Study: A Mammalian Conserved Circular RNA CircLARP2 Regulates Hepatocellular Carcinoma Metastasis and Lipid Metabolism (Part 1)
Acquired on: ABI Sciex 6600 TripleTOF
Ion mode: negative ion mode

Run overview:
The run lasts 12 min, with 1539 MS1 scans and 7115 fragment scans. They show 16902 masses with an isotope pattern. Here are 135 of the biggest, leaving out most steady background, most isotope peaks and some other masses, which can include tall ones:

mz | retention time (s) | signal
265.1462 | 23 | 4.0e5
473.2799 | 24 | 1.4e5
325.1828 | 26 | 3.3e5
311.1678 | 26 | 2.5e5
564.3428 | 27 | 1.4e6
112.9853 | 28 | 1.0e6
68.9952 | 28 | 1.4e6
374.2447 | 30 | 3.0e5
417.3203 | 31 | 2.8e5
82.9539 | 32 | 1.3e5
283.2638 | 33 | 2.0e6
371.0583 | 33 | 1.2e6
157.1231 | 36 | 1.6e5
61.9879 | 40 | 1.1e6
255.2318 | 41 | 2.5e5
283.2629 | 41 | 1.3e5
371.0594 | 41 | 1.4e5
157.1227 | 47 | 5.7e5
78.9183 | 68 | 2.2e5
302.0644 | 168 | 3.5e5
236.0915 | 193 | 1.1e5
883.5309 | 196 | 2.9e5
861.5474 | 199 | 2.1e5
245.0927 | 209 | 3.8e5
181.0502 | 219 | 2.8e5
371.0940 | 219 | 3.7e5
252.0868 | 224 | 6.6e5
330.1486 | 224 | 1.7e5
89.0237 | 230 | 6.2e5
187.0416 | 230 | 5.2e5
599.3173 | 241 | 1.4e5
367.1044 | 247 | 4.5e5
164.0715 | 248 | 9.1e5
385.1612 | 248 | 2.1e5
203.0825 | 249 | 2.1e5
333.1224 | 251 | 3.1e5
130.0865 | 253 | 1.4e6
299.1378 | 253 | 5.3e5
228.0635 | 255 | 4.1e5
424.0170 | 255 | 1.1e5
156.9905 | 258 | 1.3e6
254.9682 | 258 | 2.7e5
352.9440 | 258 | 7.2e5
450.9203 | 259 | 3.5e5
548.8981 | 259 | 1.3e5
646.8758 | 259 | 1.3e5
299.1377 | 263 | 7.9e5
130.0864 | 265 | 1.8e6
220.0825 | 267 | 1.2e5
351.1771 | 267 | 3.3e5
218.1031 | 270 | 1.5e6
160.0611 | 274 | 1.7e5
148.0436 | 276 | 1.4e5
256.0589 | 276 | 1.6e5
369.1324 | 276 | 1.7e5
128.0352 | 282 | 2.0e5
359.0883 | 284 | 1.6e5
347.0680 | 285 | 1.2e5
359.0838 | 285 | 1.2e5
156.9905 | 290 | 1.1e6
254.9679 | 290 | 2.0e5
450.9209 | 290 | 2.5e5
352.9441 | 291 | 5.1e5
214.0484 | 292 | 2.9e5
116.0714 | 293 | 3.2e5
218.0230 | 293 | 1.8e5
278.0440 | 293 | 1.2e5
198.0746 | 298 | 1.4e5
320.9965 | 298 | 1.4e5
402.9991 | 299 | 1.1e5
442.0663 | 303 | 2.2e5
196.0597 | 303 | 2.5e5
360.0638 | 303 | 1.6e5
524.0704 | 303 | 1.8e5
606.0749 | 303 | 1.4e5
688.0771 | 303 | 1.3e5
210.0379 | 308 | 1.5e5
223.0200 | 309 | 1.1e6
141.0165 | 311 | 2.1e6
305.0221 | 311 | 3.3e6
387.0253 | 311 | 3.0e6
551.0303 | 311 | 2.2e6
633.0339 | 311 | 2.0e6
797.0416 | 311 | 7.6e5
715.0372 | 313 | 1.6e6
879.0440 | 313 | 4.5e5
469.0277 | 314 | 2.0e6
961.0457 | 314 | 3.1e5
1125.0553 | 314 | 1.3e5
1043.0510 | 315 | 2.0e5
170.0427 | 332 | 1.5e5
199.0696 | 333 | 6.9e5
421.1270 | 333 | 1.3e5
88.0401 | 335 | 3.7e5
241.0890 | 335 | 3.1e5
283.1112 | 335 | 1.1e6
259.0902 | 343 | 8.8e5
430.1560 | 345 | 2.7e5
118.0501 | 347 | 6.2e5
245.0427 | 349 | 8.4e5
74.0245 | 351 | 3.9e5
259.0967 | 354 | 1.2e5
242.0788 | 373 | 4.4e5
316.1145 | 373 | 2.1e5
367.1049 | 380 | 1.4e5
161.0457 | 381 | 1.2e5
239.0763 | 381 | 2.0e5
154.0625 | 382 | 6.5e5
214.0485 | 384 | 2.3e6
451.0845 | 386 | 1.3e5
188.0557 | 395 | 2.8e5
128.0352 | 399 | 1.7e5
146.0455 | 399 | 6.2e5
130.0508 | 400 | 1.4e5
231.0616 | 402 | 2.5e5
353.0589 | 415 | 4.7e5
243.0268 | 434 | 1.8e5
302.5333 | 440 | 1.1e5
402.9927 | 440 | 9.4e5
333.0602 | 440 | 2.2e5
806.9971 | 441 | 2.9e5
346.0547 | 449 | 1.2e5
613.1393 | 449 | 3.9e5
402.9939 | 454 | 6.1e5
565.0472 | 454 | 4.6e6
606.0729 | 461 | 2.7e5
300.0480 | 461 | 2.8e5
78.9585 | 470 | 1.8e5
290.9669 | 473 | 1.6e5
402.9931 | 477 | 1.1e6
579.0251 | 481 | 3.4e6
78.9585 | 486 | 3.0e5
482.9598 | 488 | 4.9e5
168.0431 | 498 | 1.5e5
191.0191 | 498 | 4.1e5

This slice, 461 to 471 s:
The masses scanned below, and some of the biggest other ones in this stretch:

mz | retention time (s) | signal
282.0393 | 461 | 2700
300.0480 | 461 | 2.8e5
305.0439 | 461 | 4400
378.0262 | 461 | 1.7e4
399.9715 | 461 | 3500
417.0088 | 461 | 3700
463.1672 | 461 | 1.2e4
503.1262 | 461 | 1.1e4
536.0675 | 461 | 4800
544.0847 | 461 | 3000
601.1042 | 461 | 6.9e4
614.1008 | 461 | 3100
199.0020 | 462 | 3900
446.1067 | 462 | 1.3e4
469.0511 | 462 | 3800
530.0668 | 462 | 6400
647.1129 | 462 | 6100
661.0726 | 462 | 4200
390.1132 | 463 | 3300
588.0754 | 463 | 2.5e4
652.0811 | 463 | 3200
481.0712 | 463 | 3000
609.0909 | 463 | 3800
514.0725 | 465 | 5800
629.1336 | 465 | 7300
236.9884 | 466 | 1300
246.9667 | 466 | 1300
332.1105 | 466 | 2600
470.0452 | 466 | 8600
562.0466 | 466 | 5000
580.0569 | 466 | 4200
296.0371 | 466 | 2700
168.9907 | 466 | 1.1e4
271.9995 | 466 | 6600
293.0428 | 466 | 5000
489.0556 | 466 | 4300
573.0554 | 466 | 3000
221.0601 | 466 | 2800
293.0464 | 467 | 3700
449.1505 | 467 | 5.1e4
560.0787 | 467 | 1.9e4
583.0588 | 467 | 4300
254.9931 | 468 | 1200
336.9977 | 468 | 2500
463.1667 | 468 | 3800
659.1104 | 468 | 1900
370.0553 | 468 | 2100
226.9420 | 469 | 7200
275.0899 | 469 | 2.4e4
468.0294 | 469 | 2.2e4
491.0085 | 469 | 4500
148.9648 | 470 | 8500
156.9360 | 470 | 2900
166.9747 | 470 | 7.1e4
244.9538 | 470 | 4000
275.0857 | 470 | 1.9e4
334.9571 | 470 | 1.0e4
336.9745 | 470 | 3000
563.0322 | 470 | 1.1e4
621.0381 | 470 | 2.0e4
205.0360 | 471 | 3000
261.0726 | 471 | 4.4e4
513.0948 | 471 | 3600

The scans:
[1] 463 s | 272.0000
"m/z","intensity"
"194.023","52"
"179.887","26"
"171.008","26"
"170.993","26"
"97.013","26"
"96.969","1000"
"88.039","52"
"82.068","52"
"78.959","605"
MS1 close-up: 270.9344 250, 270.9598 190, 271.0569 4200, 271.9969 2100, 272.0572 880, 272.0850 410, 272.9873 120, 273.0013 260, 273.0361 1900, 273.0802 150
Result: Likely formula C6H12NO7PS ([M-H]-, ion C6H11NO7PS-). Estimated probability 0.85. Class: Carboxylic acids and derivatives.

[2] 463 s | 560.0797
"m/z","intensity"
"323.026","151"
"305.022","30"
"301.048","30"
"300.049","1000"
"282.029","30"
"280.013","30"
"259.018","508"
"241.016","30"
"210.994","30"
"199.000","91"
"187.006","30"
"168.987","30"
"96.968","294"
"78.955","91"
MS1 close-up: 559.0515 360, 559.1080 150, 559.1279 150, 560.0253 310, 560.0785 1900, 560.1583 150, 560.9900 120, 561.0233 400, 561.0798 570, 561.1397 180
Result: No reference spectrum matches. No confident formula.

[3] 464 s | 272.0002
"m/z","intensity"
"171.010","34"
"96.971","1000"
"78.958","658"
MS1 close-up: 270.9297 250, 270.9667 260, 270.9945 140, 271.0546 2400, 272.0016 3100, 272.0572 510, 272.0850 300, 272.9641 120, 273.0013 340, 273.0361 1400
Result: Tentative composition C6H11NO7PS-. Estimated probability 0.56.

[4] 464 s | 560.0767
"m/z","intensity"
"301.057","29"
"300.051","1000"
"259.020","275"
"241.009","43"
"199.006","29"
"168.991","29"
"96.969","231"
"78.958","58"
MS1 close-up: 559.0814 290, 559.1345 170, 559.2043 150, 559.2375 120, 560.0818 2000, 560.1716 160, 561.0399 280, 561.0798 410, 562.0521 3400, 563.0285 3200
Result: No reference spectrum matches. Tentative formulas, best first: C16H23N3O17P- 0.09.

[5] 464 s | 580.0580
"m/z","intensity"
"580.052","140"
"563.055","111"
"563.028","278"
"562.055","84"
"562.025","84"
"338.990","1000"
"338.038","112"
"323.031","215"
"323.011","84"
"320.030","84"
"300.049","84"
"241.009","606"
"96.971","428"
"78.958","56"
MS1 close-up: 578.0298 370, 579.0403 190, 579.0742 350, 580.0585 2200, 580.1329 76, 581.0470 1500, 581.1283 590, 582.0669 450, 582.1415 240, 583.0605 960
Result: Likely formula C15H25N3O17P2 ([M-H]-, ion C15H24N3O17P2-). Estimated probability 0.72.

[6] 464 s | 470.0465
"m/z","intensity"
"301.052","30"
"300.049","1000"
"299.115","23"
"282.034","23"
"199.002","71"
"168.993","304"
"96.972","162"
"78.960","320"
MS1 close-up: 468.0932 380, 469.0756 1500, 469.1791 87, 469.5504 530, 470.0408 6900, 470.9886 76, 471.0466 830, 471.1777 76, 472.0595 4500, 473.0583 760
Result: Tentative composition C12H18N5O11P2-. This ion alone may not settle the call.

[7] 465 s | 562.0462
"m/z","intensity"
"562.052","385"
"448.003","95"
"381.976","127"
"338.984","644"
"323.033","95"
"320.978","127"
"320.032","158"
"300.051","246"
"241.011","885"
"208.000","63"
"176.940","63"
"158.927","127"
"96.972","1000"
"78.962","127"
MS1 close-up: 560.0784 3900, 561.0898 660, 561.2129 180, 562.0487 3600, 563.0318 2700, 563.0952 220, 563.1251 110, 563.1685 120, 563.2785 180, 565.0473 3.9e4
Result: Elutes with scan 5, and together they fit one molecule, C15H25N3O17P2, as [M-H]- there and [M-H-H2O]- here. So this ion is probably C15H22N3O16P2-.

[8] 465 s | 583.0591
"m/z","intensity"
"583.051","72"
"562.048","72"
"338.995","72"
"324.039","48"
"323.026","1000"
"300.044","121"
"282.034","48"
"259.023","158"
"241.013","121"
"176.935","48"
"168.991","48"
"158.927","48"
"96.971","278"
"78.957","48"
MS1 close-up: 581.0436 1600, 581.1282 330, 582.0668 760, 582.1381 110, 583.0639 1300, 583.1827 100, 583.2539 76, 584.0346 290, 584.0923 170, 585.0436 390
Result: Tentative composition C15H25N2O18P2-. This ion alone may not settle the call. Estimated probability 0.62.

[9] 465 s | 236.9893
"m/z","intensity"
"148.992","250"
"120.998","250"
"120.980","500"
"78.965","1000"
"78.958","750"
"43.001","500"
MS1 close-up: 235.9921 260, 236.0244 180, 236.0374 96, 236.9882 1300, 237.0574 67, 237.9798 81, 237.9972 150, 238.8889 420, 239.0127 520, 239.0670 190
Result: Reads as inorganic or metal-containing ion. Estimated probability 0.65.

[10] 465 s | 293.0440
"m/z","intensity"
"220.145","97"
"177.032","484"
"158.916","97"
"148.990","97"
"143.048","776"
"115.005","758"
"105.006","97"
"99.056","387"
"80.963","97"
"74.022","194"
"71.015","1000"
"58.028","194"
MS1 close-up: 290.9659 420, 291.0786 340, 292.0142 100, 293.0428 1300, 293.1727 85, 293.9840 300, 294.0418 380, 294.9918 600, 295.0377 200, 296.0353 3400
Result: Ion formula C9H13N2O7S-; adduct and structure open. Estimated probability 0.99.

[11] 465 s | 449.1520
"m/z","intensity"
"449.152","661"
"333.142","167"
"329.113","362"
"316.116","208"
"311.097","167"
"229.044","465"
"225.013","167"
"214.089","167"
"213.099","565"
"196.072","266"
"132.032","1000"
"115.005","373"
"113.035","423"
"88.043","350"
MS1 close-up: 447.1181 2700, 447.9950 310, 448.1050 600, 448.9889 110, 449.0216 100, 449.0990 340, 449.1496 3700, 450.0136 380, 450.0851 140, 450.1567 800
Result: Likely formula C16H26N4O11 ([M-H]-, ion C16H25N4O11-). Estimated probability 0.97.
Possible structures for C16H26N4O11 [M-H]- (probability): CC(=O)NC1C(NC(=O)CC(N)C(=O)NC(CC(=O)O)C(=O)O)OC(CO)C(O)C1O (in silico): 12%; none of these: 88%

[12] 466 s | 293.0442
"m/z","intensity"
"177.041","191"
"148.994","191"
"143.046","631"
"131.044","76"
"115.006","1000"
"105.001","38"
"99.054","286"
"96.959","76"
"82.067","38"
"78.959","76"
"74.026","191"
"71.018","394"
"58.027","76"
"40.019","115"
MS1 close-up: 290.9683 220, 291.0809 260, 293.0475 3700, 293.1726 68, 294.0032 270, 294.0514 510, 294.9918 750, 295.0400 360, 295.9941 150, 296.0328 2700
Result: Likely formula C9H14N2O7S ([M-H]-, ion C9H13N2O7S-).

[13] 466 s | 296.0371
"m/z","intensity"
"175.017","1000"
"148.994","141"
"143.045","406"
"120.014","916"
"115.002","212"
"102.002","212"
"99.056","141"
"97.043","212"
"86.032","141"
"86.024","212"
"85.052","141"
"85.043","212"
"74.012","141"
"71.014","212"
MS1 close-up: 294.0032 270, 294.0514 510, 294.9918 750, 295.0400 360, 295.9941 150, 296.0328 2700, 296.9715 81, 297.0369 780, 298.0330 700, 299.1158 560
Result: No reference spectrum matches. No confident formula. Low-mass fragments fit 86.024 C3H4NO2-, 71.014 C3H3O2-.

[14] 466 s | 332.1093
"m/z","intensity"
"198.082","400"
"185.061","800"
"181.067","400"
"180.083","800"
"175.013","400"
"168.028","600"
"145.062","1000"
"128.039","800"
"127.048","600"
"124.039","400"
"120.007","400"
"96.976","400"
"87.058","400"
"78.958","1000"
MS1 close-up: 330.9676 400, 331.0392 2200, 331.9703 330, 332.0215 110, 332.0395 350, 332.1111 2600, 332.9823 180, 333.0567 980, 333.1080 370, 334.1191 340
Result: Tentative composition C12H18N3O8-. Estimated probability 0.57.
Possible structures for C12H19N3O8 [M-H]- (probability): Glu-Glu-Gly, NC(CCC(=O)O)C(=O)NC(CCC(=O)O)C(=O)NCC(=O)O: 15%; Glu-Asp-Ala, CC(NC(=O)C(CC(=O)O)NC(=O)C(N)CCC(=O)O)C(=O)O: 4%; none of these: 81%

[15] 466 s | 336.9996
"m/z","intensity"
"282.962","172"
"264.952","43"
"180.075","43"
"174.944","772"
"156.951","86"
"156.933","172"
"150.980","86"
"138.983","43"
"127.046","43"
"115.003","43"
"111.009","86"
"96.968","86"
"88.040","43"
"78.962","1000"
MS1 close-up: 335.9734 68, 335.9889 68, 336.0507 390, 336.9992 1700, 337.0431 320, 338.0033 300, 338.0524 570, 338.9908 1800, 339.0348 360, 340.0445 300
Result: Reads as inorganic or metal-containing ion. Estimated probability 0.80.

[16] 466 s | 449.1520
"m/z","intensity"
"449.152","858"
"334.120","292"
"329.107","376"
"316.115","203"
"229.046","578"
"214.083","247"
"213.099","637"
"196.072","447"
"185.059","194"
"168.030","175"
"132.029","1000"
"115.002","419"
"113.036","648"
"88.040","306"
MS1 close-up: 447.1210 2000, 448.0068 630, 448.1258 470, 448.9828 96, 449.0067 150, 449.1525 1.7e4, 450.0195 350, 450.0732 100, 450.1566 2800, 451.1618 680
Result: Likely formula C16H26N4O11 ([M-H]-, ion C16H25N4O11-). Estimated probability 0.99.
Possible structures for C16H26N4O11 [M-H]- (probability): CC(=O)NC1C(NC(=O)CC(N)C(=O)NC(CC(=O)O)C(=O)O)OC(CO)C(O)C1O (in silico): 12%; none of these: 88%

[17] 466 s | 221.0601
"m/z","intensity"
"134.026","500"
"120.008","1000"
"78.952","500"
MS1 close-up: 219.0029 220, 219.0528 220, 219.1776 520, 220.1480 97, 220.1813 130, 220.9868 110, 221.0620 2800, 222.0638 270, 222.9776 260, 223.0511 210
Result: Tentatively Cystathionine, NC(CCSCC(N)C(=O)O)C(=O)O or a related isomer (C7H14N2O4S, [M-H]-). Estimated probability 0.62.
Possible structures for C7H14N2O4S [M-H]- (probability): Cystathionine, NC(CCSCC(N)C(=O)O)C(=O)O: 48%; CC(SCC(N)C(=O)O)C(N)C(=O)O: 5%; none of these: 47%

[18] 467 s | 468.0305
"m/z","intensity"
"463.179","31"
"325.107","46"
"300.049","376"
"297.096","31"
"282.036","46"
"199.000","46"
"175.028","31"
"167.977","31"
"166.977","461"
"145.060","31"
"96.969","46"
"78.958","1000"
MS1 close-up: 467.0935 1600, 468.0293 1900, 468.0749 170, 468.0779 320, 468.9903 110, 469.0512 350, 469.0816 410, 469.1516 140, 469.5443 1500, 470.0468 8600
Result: Reads as inorganic or metal-containing ion. Estimated probability 0.80.

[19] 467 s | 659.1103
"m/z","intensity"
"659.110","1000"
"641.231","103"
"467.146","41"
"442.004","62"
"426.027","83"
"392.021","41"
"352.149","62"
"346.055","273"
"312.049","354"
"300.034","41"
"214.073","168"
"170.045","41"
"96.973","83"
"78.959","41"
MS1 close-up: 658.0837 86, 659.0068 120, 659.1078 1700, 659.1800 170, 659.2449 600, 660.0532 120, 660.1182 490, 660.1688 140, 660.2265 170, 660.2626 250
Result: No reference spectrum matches. No confident formula.

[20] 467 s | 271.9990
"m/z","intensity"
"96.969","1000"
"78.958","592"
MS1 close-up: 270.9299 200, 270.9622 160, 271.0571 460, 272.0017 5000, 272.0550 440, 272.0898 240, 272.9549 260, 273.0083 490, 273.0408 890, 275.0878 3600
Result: Likely formula C6H12NO7PS ([M-H]-, ion C6H11NO7PS-). Estimated probability 0.85.

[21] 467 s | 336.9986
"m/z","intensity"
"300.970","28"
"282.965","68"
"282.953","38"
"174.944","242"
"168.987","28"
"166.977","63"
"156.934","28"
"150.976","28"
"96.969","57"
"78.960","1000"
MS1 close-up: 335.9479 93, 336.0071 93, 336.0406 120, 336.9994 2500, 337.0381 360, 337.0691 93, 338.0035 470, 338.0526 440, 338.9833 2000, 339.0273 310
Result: Reads as inorganic or metal-containing ion. Estimated probability 0.80.

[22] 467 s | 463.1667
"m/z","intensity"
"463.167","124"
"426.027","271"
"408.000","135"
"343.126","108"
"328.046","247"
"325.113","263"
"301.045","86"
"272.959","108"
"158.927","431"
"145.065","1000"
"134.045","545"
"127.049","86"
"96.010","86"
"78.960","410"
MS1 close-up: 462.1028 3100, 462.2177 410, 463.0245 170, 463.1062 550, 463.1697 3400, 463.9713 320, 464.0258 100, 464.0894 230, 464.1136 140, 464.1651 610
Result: Likely formula C17H28N4O11 ([M-H]-, ion C17H27N4O11-). A better scan would help confirm this. Estimated probability 0.87.

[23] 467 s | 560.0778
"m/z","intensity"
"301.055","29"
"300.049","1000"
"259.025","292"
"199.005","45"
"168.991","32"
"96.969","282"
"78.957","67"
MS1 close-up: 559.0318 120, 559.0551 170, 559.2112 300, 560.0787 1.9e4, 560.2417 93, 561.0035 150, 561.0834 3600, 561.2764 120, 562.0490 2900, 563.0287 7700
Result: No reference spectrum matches. Tentative formulas, best first: C21H23NO15P- 0.17.

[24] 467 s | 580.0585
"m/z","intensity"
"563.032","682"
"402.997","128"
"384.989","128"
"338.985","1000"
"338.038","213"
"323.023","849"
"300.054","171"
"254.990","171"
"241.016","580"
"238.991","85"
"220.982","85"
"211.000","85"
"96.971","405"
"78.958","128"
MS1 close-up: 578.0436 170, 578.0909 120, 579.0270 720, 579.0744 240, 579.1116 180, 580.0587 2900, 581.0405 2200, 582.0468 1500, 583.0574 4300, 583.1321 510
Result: Likely formula C15H25N3O17P2 ([M-H]-, ion C15H24N3O17P2-). Estimated probability 0.80.
Possible structures for C15H25N3O17P2 [M-H]- (probability): Nc1cn(C2OC(COP(=O)(O)OP(=O)(O)OC3OC(CO)C(O)C(O)C3O)C(O)C2O)c(=O)[nH]c1=O: 7%; NC1C(OP(=O)(O)OP(=O)(O)OCC2OC(n3ccc(=O)[nH]c3=O)C(O)C2O)OC(OCO)C(O)C1O: 4%; NC(O)C1OC(OP(=O)(O)OP(=O)(O)OCC2OC(n3ccc(=O)[nH]c3=O)C(O)C2O)C(O)C(O)C1O: 4%; NC1C(OOP(=O)(O)OP(=O)(O)OCC2OC(n3ccc(=O)[nH]c3=O)C(O)C2O)OC(CO)C(O)C1O: 3%; none of these: 82%

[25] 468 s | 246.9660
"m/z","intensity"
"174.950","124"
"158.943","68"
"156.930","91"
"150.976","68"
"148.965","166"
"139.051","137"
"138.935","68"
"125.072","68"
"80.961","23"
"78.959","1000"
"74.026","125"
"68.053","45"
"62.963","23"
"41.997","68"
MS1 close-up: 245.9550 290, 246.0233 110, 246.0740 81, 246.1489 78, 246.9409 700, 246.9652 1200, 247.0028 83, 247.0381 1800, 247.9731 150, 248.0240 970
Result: Tentative composition C4H8O8PS-. Estimated probability 0.63. The spectrum may be mixed.
Possible structures for C4H9O8PS [M-H]- (probability): CS(=O)(=O)OP(=O)(O)OCC(=O)CO (in silico): 16%; none of these: 84%

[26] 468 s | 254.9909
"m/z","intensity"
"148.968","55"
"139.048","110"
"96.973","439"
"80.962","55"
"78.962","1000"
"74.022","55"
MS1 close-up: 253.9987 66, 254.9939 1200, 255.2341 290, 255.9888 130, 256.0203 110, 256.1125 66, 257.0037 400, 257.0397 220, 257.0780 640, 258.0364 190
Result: [M-H]- of C6H9O9P; best candidate, uncertain: Ascorbic acid 2-phosphate, O=C1OC(C(O)CO)C(O)=C1OP(=O)(O)O. Some main peaks are unassigned, so the spectrum may be mixed.

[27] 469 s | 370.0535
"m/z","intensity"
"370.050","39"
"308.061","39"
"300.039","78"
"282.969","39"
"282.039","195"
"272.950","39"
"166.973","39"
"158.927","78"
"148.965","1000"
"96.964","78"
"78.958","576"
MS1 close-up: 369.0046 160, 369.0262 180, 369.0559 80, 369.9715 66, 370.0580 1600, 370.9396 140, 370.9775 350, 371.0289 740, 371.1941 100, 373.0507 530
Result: Reads as inorganic or metal-containing ion. Estimated probability 0.80.

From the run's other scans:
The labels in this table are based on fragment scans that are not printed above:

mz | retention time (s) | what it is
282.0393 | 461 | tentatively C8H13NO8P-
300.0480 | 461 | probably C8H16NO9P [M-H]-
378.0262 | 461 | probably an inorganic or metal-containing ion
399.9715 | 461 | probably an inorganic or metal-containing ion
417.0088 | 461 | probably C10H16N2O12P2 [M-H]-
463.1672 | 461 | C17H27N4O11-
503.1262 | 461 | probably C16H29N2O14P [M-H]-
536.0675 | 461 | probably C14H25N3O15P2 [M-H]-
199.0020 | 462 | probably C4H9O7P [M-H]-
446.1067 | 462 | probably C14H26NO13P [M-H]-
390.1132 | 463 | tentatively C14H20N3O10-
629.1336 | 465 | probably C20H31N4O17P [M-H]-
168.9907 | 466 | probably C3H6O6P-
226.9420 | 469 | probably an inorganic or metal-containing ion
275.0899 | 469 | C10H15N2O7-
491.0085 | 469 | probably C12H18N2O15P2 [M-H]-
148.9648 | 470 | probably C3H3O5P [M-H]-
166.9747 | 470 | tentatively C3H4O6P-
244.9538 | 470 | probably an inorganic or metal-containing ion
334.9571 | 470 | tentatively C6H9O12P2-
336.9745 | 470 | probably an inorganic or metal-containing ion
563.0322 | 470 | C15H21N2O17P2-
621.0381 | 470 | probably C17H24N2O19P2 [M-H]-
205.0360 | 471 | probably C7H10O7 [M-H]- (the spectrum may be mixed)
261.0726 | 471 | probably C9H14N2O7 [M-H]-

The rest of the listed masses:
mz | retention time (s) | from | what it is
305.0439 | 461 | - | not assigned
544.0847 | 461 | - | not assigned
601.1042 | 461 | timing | probably [2M-H]- of the molecule that gives 300.0480 (C8H16NO9P)
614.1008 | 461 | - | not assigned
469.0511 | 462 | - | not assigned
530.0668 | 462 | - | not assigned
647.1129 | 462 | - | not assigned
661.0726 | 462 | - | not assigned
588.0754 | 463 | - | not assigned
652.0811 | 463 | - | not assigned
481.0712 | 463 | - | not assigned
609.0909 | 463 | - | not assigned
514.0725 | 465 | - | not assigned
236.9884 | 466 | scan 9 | probably an inorganic or metal-containing ion
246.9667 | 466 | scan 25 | tentatively C4H8O8PS- (the spectrum may be mixed)
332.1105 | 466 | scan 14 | tentatively C12H18N3O8-
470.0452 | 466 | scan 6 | tentatively C12H18N5O11P2-
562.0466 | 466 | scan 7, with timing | probably [M-H-H2O]- of the molecule that gives 580.0569 (C15H25N3O17P2)
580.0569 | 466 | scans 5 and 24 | probably C15H25N3O17P2 [M-H]-
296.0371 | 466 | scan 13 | not assigned
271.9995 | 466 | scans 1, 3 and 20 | probably C6H12NO7PS [M-H]-
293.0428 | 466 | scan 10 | C9H13N2O7S-
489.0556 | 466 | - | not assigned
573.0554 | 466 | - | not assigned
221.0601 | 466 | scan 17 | tentatively Cystathionine or an isomer, C7H14N2O4S [M-H]-
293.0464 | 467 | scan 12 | probably C9H14N2O7S [M-H]-
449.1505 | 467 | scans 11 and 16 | probably C16H26N4O11 [M-H]-
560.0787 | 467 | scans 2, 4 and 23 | not assigned
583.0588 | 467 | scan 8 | tentatively C15H25N2O18P2-
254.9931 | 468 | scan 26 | tentatively Ascorbic acid 2-phosphate, C6H9O9P [M-H]- (the spectrum may be mixed)
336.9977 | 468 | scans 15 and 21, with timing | probably [M-H+CH3COONa]- of the molecule that gives 254.9931 (tentatively Ascorbic acid 2-phosphate)
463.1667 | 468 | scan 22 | probably C17H28N4O11 [M-H]-
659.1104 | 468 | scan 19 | not assigned
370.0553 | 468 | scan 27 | probably an inorganic or metal-containing ion
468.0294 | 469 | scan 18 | probably an inorganic or metal-containing ion
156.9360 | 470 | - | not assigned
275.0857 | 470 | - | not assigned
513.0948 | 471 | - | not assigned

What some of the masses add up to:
- At 461 s, 2 masses probably come from one molecule, C8H16NO9P: 300.0480 [M-H]- and 601.1042 [2M-H]-.
- At 466 s, 2 masses probably come from one molecule, C15H25N3O17P2: 580.0569 [M-H]- and 562.0466 [M-H-H2O]-.
- At 468 s, 2 masses probably come from one molecule, tentatively Ascorbic acid 2-phosphate (C6H9O9P): 254.9931 [M-H]- and 336.9977 [M-H+CH3COONa]-.